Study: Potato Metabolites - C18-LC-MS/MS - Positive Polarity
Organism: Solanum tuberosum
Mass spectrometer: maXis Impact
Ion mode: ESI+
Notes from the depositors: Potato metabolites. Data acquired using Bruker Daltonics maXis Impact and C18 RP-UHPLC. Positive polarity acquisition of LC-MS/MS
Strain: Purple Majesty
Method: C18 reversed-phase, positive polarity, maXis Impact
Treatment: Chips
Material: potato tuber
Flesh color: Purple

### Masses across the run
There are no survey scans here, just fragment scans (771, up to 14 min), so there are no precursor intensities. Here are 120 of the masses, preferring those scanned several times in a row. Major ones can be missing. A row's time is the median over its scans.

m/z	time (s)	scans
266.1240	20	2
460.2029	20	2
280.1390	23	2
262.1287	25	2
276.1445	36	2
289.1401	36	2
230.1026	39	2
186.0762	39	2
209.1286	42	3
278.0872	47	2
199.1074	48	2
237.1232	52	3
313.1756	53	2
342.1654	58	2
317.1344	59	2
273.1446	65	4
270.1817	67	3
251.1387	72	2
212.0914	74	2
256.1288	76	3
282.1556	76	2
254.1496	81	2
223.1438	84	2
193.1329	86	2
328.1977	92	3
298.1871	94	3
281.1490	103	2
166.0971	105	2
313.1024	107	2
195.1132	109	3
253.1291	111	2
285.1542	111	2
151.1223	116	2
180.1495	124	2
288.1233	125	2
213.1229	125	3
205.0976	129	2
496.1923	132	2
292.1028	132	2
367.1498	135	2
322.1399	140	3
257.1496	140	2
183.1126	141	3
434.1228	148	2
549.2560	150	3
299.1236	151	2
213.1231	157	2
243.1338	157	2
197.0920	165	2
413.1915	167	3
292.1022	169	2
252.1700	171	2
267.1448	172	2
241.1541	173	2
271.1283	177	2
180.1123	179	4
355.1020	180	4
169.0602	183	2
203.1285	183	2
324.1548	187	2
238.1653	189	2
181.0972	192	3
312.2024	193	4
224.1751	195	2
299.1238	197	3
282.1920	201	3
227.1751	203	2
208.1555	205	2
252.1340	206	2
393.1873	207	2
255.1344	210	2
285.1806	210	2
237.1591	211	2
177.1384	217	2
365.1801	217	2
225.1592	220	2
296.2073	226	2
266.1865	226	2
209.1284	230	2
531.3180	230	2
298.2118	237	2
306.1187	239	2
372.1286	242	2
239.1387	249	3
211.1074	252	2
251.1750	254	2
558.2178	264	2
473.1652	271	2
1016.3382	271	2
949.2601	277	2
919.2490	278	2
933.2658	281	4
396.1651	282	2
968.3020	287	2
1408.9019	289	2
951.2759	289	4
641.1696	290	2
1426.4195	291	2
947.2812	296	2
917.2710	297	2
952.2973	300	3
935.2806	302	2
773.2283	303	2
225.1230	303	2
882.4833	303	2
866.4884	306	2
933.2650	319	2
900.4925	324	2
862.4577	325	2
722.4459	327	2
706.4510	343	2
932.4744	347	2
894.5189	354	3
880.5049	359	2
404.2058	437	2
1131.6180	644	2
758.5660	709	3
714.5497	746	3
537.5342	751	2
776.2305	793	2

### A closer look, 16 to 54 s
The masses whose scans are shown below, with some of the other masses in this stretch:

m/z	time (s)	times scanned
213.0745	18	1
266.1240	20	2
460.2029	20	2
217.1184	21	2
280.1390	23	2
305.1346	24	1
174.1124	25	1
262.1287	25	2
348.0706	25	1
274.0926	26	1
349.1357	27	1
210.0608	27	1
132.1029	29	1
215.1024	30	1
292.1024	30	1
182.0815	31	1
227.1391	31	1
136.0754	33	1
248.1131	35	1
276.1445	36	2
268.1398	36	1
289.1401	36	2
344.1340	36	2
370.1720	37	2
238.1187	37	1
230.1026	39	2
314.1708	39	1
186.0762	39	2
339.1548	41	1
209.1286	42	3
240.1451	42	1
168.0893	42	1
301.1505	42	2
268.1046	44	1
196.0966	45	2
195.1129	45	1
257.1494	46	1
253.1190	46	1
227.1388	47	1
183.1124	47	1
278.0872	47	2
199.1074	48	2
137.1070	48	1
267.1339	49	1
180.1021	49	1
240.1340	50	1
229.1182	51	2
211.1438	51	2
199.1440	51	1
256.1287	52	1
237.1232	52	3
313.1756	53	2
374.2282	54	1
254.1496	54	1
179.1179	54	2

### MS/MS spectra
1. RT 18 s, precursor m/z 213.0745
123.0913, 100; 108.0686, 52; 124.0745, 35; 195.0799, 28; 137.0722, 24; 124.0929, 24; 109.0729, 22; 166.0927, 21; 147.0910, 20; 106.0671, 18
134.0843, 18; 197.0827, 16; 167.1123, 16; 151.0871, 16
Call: Best ion formula, uncertain: C6H14KN4O2+. Another ion of the same compound would help confirm this. Much of the strong signal is not assigned to this ion.

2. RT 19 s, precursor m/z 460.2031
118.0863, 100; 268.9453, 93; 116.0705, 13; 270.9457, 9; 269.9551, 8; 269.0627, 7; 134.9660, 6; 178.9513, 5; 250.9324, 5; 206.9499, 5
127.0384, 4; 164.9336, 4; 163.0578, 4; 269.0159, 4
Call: Best ion formula, uncertain: C17H34NO13+.
Annotated peaks: 127.0384: C6H7O3+

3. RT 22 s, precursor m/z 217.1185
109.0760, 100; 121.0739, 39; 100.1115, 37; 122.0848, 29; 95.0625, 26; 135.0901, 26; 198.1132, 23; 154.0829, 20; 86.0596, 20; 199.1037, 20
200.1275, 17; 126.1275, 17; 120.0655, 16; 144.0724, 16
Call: Best ion formula, uncertain: C9H17N2O4+.

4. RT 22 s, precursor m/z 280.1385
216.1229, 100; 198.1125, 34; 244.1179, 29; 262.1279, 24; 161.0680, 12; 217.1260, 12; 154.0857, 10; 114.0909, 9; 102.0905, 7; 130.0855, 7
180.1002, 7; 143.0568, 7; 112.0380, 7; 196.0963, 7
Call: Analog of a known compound (CC(C)(C)C(N)C(=O)OCC(=O)C(O)C(O)C(O)CO); mass difference -14.0157, -CH2. That gives C11H21NO7 ([M+H]+). The formula is firmer than the structure.
Annotated peaks: 262.1279: C11H20NO6+ (H2O lost) | 244.1179: C11H18NO5+ (2 H2O lost) | 216.1229: C10H18NO4+ (CH2O2 + H2O lost) | 198.1125: C10H16NO3+ | 196.0963: C10H14NO3+ | 154.0857: C8H12NO2+ | 130.0855: C6H12NO2+ | 114.0909: C6H12NO+ | 102.0905: C5H12NO+

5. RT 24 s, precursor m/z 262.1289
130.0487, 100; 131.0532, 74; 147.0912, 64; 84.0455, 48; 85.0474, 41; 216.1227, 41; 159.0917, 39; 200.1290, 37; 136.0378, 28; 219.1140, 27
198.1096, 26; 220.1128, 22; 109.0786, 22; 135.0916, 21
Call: Best ion formula, uncertain: C11H20NO6+. This scan alone may not settle the call.

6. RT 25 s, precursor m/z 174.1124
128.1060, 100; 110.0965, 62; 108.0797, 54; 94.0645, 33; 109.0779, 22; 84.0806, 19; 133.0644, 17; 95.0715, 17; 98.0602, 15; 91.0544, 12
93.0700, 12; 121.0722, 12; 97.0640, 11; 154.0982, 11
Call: C8H16NO3+; most likely C8H15NO3 as [M+H]+. No structure assigned.
Annotated peaks: 128.1060: C7H14NO+ (CH2O2 lost) | 110.0965: C7H12N+ (CH2O2 + H2O lost) | 108.0797: C7H10N+ | 98.0602: C5H8NO+ (C3H8O2 lost) | 97.0640: C6H9O+ (C2H7NO2 lost) | 94.0645: C6H8N+ | 93.0700: C7H9+ | 91.0544: C7H7+ | 84.0806: C5H10N+ (C3H6O3 lost)

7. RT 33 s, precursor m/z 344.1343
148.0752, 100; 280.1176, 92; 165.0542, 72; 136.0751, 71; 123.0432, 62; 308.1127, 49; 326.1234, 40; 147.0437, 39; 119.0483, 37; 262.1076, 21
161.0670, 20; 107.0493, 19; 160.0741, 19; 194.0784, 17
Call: [M+H]+ of C15H21NO8; probably N-Fructosyl tyrosine, O=C(O)C(Cc1ccc(O)cc1)NCC1(O)OC(CO)C(O)C1O or a near isomer.
Annotated peaks: 326.1234: C15H20NO7+ (H2O lost) | 308.1127: C15H18NO6+ (2 H2O lost) | 280.1176: C14H18NO5+ (CH2O2 + H2O lost) | 262.1076: C14H16NO4+ | 165.0542: C9H9O3+ | 148.0752: C9H10NO+ | 147.0437: C9H7O2+ | 136.0751: C8H10NO+ | 123.0432: C7H7O2+ | 119.0483: C8H7O+ | 107.0493: C7H7O+
Possible structures for C15H21NO8 [M+H]+ (probability): N-(1-deoxy-fructopyranos-1-yl)-tyrosine betaine, O=C(O)C(Cc1ccc(O)cc1)NCC1(O)OCC(O)C(O)C1O (0.16) | N-Fructosyl tyrosine, O=C(O)C(Cc1ccc(O)cc1)NCC1(O)OC(CO)C(O)C1O (0.16) | O=C(O)C(Cc1ccc(O)cc1)NCC(=O)C(O)C(O)C(O)CO (0.04) | not listed (0.64)

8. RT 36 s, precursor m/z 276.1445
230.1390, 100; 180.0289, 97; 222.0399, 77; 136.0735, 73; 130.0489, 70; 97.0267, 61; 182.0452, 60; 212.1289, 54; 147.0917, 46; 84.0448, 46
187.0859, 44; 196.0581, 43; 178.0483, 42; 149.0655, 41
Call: Best ion formula, uncertain: C12H22NO6+. This scan alone may not settle the call. Much of the strong signal is not assigned to this ion.

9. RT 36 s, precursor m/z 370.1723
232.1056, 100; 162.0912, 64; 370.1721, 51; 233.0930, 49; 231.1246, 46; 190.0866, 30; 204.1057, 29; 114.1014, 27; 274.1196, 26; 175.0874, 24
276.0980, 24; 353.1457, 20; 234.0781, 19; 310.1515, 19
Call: Losses from the precursor: NH3 to 353.1457, C2H4O2 to 310.1515. Fragments with one fitting formula: 114.1014 C5H12N3+.

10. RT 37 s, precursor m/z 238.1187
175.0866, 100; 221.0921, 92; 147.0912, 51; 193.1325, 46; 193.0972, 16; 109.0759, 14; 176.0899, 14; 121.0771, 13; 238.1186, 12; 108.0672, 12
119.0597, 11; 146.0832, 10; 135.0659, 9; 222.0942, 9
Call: C11H16N3O3+ fits the precursor's mass; [M+H]+ of C11H15N3O3. Structure not assigned.
Annotated peaks: 238.1186: precursor | 221.0921: C11H13N2O3+ (NH3 lost) | 193.0972: C10H13N2O2+ (CH3NO lost) | 175.0866: C10H11N2O+ (CH5NO2 lost) | 147.0912: C9H11N2+ (C2H5NO3 lost) | 119.0597: C7H7N2+ | 109.0759: C6H9N2+ | 108.0672: C6H8N2+•

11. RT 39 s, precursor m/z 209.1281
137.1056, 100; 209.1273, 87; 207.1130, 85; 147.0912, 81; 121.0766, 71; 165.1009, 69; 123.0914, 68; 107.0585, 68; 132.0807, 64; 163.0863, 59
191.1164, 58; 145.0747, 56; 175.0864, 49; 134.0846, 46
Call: Ion formula C11H17N2O2+; adduct and structure open.
Annotated peaks: 209.1273: precursor | 191.1164: C11H15N2O+ (H2O lost) | 175.0864: C10H11N2O+ | 165.1009: C9H13N2O+ (C2H4O lost) | 163.0863: C9H11N2O+ (C2H6O lost) | 147.0912: C9H11N2+ (C2H6O2 lost) | 145.0747: C9H9N2+ | 134.0846: C8H10N2+• | 132.0807: C9H10N+ (C2H7NO2 lost) | 123.0914: C7H11N2+ (C4H6O2 lost) | 121.0766: C7H9N2+ (C4H8O2 lost)

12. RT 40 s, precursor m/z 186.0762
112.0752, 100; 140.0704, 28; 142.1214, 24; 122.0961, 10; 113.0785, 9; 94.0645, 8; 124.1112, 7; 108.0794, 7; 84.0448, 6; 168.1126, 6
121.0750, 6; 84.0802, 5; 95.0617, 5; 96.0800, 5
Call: C8H12NO4+; most likely C8H11NO4 as [M+H]+. No structure assigned.
Annotated peaks: 140.0704: C7H10NO2+ (CH2O2 lost) | 112.0752: C6H10NO+ (C2H2O3 lost) | 108.0794: C7H10N+ (CH2O4 lost) | 96.0800: C6H10N+ (C2H2O4 lost) | 94.0645: C6H8N+ (C2H4O4 lost) | 84.0802: C5H10N+ | 84.0448: C4H6NO+

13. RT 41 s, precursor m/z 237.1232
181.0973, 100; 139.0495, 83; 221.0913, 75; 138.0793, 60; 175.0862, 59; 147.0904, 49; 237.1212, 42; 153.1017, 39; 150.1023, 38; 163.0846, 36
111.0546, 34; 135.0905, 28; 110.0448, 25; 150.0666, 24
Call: Best ion formula, uncertain: C12H17N2O3+.
Annotated peaks: 237.1212: precursor | 221.0913: C11H13N2O3+ (CH4 lost) | 181.0973: C9H13N2O2+ (C3H4O lost) | 175.0862: C10H11N2O+ (C2H6O2 lost) | 153.1017: C8H13N2O+ (C4H4O2 lost) | 150.0666: C9H10O2+• | 147.0904: C9H11N2+ (C3H6O3 lost) | 139.0495: C6H7N2O2+ (C6H10O lost) | 138.0793: C7H10N2O+• | 135.0905: C8H11N2+ | 111.0546: C5H7N2O+

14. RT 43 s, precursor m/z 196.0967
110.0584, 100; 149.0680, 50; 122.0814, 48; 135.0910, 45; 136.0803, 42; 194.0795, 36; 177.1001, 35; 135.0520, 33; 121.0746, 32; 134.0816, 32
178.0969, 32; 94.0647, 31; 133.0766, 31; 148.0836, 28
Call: C10H14NO3+; most likely C10H13NO3 as [M+H]+. No structure assigned. Much of the strong signal is not assigned to this ion.

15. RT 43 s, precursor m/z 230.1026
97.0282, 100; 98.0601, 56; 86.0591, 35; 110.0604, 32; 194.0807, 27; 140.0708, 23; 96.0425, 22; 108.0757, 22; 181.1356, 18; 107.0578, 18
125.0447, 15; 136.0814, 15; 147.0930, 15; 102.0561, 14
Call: Best ion formula, uncertain: C10H16NO5+.
Annotated peaks: 194.0807: C10H12NO3+ (2 H2O lost) | 140.0708: C7H10NO2+ (C3H6O3 lost) | 125.0447: C3H9O5+ | 110.0604: C6H8NO+ | 98.0601: C5H8NO+ | 97.0282: C5H5O2+ | 86.0591: C4H8NO+

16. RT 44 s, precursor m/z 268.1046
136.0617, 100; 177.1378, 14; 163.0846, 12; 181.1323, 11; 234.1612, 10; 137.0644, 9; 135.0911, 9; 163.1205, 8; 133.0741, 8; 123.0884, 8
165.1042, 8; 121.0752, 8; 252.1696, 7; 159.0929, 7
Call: Tentatively Adenosine, Nc1ncnc2c1ncn2C1OC(CO)C(O)C1O or a related isomer (C10H13N5O4, [M+H]+). Class: Purine nucleosides.
Annotated peaks: 136.0617: C5H6N5+ | 135.0911: C8H11N2+ | 121.0752: C7H9N2+
Possible structures for C10H13N5O4 [M+H]+ (probability): Adenosine, Nc1ncnc2c1ncn2C1OC(CO)C(O)C1O (0.11) | 2-(hydroxymethyl)-5-(2-imino-1H-purin-9-yl)oxolane-3,4-diol, N=c1nc2c(c[nH]1)ncn2C1OC(CO)C(O)C1O (0.04) | not listed (0.85)

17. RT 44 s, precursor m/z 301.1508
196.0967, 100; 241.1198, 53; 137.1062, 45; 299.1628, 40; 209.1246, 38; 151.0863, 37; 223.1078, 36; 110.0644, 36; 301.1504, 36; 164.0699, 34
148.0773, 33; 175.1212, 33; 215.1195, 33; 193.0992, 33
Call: Unassigned.

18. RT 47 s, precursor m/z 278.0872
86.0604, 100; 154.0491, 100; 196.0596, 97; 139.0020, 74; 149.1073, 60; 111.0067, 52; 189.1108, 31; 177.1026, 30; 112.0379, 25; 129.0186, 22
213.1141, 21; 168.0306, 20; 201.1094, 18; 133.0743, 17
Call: C10H16NO8+; most likely C10H15NO8 as [M+H]+. No structure assigned. Class: Carboxylic acids and derivatives.
Annotated peaks: 196.0596: C9H10NO4+ | 154.0491: C7H8NO3+ | 129.0186: C5H5O4+ | 112.0379: C5H6NO2+ | 111.0067: C5H3O3+ | 86.0604: C4H8NO+

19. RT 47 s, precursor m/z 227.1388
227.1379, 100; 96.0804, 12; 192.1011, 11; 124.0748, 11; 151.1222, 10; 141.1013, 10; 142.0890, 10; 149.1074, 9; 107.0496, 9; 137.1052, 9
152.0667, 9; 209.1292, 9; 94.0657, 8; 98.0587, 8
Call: Best ion formula, uncertain: C11H19N2O3+.
Annotated peaks: 227.1379: precursor | 209.1292: C11H17N2O2+ (H2O lost) | 192.1011: C11H14NO2+ (H2O + NH3 lost) | 151.1222: C9H15N2+ (C2H4O3 lost) | 149.1074: C9H13N2+ (C2H6O3 lost) | 141.1013: C7H13N2O+ (C4H6O2 lost) | 124.0748: C7H10NO+ | 107.0496: C7H7O+ | 98.0587: C5H8NO+ | 96.0804: C6H10N+ | 94.0657: C6H8N+

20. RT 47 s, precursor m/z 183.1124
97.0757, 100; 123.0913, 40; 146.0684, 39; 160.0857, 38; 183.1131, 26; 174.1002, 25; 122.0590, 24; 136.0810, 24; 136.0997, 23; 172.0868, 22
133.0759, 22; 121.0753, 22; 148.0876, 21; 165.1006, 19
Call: C9H15N2O2+; most likely C9H14N2O2 as [M+H]+. No structure assigned. Much of the strong signal is not assigned to this ion.

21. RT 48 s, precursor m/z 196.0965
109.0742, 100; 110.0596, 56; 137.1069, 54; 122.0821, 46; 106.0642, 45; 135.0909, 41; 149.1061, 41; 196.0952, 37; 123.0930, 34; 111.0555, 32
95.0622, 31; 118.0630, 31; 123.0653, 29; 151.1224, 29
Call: C10H14NO3+; most likely C10H13NO3 as [M+H]+. No structure assigned.

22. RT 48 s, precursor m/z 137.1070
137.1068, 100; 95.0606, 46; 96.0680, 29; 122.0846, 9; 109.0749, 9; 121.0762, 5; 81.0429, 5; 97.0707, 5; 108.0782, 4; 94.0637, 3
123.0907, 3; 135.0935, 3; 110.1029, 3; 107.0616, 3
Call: Ion formula C8H13N2+; adduct and structure open. May be an in-source fragment.
Annotated peaks: 137.1068: precursor | 122.0846: C7H10N2+• | 121.0762: C7H9N2+ (CH4 lost) | 109.0749: C6H9N2+ (C2H4 lost) | 95.0606: C5H7N2+ (C3H6 lost) | 94.0637: C6H8N+ (C2H5N lost)

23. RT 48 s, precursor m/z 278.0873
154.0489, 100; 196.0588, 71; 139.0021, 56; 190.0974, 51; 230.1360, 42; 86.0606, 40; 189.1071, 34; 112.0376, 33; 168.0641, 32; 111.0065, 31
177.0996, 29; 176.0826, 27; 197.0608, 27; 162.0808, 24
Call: Ion formula C10H16NO8+; adduct and structure open. This scan alone may not settle the call.

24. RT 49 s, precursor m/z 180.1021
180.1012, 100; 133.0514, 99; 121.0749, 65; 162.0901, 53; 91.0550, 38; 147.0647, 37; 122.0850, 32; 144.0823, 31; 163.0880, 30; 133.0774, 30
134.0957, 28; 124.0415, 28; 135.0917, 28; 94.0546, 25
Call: C10H14NO2+; most likely C10H13NO2 as [M+H]+. No structure assigned. Much of the strong signal is not assigned to this ion.

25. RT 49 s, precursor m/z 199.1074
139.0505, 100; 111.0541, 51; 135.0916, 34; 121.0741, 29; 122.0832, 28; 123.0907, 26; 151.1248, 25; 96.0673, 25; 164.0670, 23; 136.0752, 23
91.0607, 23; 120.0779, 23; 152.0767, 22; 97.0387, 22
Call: C9H15N2O3+; most likely C9H14N2O3 as [M+H]+. No structure assigned.
Annotated peaks: 139.0505: C6H7N2O2+ (C3H8O lost) | 136.0752: C8H10NO+ (CH5NO2 lost) | 135.0916: C8H11N2+ (CH2O2 + H2O lost) | 123.0907: C7H11N2+ (C2H4O3 lost) | 122.0832: C7H10N2+• | 111.0541: C5H7N2O+ (C4H8O2 lost) | 97.0387: C4H5N2O+

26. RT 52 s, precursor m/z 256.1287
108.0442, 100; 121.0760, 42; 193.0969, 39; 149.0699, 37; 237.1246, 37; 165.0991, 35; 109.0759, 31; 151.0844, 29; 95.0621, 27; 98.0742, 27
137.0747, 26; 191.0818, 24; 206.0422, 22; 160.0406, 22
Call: Best ion formula, uncertain: C11H18N3O4+.
Annotated peaks: 193.0969: C10H13N2O2+ (CH5NO2 lost) | 191.0818: C10H11N2O2+ | 149.0699: C8H9N2O+ | 121.0760: C7H9N2+ | 109.0759: C6H9N2+ | 108.0442: C6H6NO+

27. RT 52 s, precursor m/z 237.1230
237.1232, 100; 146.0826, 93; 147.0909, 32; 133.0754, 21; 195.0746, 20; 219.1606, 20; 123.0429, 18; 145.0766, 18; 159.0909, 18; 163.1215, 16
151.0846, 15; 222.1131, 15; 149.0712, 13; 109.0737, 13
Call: C12H17N2O3+; most likely C12H16N2O3 as [M+H]+. No structure assigned.
Annotated peaks: 237.1232: precursor | 195.0746: C9H11N2O3+ (C3H6 lost) | 163.1215: C10H15N2+ (C2H2O3 lost) | 159.0909: C10H11N2+ (C2H6O3 lost) | 149.0712: C8H9N2O+ (C4H8O2 lost) | 147.0909: C9H11N2+ (C3H6O3 lost) | 146.0826: C9H10N2+• | 145.0766: C9H9N2+ (C3H8O3 lost) | 133.0754: C8H9N2+ | 123.0429: C7H7O2+

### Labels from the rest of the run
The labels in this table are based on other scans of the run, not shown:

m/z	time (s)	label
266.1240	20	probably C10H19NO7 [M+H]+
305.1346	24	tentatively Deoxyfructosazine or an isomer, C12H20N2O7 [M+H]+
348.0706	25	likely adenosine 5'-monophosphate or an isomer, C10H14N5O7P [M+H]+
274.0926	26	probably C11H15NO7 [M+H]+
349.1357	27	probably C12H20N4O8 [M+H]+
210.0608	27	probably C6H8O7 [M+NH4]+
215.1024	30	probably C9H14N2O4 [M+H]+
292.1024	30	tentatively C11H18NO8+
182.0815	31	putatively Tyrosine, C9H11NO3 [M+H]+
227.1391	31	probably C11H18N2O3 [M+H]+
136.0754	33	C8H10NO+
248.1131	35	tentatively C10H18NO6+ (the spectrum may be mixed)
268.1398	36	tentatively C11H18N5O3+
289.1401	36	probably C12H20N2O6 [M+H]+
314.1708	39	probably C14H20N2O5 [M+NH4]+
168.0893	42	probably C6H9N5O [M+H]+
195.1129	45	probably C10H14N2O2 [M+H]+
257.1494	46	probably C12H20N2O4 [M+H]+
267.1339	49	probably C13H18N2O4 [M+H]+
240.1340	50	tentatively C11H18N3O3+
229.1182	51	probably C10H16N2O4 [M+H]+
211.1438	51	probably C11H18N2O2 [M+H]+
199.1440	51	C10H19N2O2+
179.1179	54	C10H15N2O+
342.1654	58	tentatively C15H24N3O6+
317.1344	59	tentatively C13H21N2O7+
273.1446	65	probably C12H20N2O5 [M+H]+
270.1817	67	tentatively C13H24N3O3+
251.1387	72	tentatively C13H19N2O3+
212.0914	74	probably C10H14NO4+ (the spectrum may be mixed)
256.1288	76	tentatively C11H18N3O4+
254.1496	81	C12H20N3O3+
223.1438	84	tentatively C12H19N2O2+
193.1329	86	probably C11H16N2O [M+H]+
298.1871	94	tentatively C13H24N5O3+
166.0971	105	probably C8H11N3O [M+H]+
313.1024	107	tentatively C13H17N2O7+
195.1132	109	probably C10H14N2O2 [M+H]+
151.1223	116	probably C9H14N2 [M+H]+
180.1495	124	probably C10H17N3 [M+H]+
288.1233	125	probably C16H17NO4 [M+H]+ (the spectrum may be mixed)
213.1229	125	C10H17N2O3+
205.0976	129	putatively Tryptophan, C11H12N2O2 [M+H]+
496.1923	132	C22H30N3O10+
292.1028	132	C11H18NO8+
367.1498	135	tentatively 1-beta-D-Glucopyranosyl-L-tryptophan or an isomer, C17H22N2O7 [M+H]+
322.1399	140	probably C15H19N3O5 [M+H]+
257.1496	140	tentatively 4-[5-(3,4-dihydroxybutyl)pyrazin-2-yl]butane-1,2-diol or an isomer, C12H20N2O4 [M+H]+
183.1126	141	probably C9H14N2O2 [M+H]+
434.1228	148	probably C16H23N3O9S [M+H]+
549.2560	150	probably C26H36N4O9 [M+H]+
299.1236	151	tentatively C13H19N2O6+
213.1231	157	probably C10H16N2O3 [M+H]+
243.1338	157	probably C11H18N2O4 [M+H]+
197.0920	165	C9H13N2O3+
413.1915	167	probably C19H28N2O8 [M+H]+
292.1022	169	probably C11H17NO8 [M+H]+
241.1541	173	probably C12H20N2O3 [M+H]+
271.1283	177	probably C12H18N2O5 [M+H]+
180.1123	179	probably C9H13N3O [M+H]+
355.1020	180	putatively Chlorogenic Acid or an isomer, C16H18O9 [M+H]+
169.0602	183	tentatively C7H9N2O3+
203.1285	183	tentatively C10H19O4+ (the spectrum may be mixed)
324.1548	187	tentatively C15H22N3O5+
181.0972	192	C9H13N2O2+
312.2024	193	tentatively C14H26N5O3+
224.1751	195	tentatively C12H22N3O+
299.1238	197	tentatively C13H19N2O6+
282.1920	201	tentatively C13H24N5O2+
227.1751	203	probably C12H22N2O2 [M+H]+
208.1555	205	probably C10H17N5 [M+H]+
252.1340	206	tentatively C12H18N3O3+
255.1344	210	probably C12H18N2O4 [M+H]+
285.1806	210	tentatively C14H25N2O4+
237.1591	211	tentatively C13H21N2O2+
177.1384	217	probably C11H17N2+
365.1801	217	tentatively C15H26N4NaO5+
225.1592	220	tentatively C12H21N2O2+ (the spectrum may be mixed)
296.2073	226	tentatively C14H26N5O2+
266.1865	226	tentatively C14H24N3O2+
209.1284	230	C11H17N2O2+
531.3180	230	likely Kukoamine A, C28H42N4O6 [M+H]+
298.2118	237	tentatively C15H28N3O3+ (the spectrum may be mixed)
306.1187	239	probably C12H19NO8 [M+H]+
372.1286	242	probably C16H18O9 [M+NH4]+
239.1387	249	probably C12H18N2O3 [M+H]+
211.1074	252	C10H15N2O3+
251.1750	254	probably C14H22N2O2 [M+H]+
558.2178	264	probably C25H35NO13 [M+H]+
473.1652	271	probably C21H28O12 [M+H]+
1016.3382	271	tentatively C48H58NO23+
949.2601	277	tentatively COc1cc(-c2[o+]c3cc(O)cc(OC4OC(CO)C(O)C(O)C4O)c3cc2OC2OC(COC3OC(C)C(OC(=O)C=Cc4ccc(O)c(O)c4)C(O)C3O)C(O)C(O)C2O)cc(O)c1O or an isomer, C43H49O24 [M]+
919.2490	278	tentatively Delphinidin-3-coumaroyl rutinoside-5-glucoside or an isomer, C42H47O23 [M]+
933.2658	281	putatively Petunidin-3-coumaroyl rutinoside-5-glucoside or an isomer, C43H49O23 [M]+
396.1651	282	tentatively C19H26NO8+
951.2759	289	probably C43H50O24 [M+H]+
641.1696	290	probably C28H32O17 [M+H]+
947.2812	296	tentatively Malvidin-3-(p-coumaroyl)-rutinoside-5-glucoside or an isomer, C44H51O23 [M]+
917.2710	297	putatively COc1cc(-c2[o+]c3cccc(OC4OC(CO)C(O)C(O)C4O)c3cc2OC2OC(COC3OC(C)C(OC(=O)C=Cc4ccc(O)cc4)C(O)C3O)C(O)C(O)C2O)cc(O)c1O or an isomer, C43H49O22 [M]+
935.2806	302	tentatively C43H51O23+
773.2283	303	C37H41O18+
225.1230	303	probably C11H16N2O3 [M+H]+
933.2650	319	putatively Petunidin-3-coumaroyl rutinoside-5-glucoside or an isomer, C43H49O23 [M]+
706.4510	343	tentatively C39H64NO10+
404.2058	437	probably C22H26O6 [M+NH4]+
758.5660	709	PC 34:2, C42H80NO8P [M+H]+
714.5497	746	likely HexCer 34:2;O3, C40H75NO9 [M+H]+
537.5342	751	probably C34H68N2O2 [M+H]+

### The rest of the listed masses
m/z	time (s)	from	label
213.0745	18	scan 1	tentatively C6H14KN4O2+ (the spectrum may be mixed)
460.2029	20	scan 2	tentatively C17H34NO13+
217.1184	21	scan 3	tentatively C9H17N2O4+
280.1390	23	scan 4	probably C11H21NO7 [M+H]+
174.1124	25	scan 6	probably C8H15NO3 [M+H]+
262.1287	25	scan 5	tentatively C11H20NO6+
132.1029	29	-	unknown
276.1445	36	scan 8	tentatively C12H22NO6+ (the spectrum may be mixed)
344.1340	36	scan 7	likely N-Fructosyl tyrosine or an isomer, C15H21NO8 [M+H]+
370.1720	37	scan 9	unknown
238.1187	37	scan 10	probably C11H15N3O3 [M+H]+
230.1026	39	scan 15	tentatively C10H16NO5+
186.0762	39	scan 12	probably C8H11NO4 [M+H]+
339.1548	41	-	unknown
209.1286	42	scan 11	C11H17N2O2+
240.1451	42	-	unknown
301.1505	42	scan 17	unknown
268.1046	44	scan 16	tentatively Adenosine or an isomer, C10H13N5O4 [M+H]+
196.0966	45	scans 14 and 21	probably C10H13NO3 [M+H]+ (the spectrum may be mixed)
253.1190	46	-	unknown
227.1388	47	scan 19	tentatively C11H19N2O3+
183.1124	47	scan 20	probably C9H14N2O2 [M+H]+ (the spectrum may be mixed)
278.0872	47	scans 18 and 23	probably C10H15NO8 [M+H]+
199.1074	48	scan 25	probably C9H14N2O3 [M+H]+
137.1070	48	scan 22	probably C8H13N2+
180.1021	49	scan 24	probably C10H13NO2 [M+H]+ (the spectrum may be mixed)
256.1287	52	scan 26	tentatively C11H18N3O4+
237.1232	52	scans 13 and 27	probably C12H16N2O3 [M+H]+
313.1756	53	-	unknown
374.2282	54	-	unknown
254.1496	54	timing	probably [M+NH4]+ of the molecule that gives 237.1232 (C12H16N2O3)
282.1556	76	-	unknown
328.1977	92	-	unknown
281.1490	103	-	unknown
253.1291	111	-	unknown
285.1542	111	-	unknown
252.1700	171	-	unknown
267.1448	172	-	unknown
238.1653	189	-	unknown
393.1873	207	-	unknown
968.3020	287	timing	probably [M+NH4]+ of the molecule that gives 951.2759 (C43H50O24)
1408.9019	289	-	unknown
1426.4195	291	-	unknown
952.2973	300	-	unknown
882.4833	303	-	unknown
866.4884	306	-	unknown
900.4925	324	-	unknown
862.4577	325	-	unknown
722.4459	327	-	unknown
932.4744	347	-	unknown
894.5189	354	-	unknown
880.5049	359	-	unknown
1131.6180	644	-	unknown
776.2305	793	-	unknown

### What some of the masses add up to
- At 52 s, 2 masses probably come from one molecule, C12H16N2O3: 237.1232 [M+H]+ and 254.1496 [M+NH4]+.
- At 289 s, 2 masses probably come from one molecule, C43H50O24: 951.2759 [M+H]+ and 968.3020 [M+NH4]+.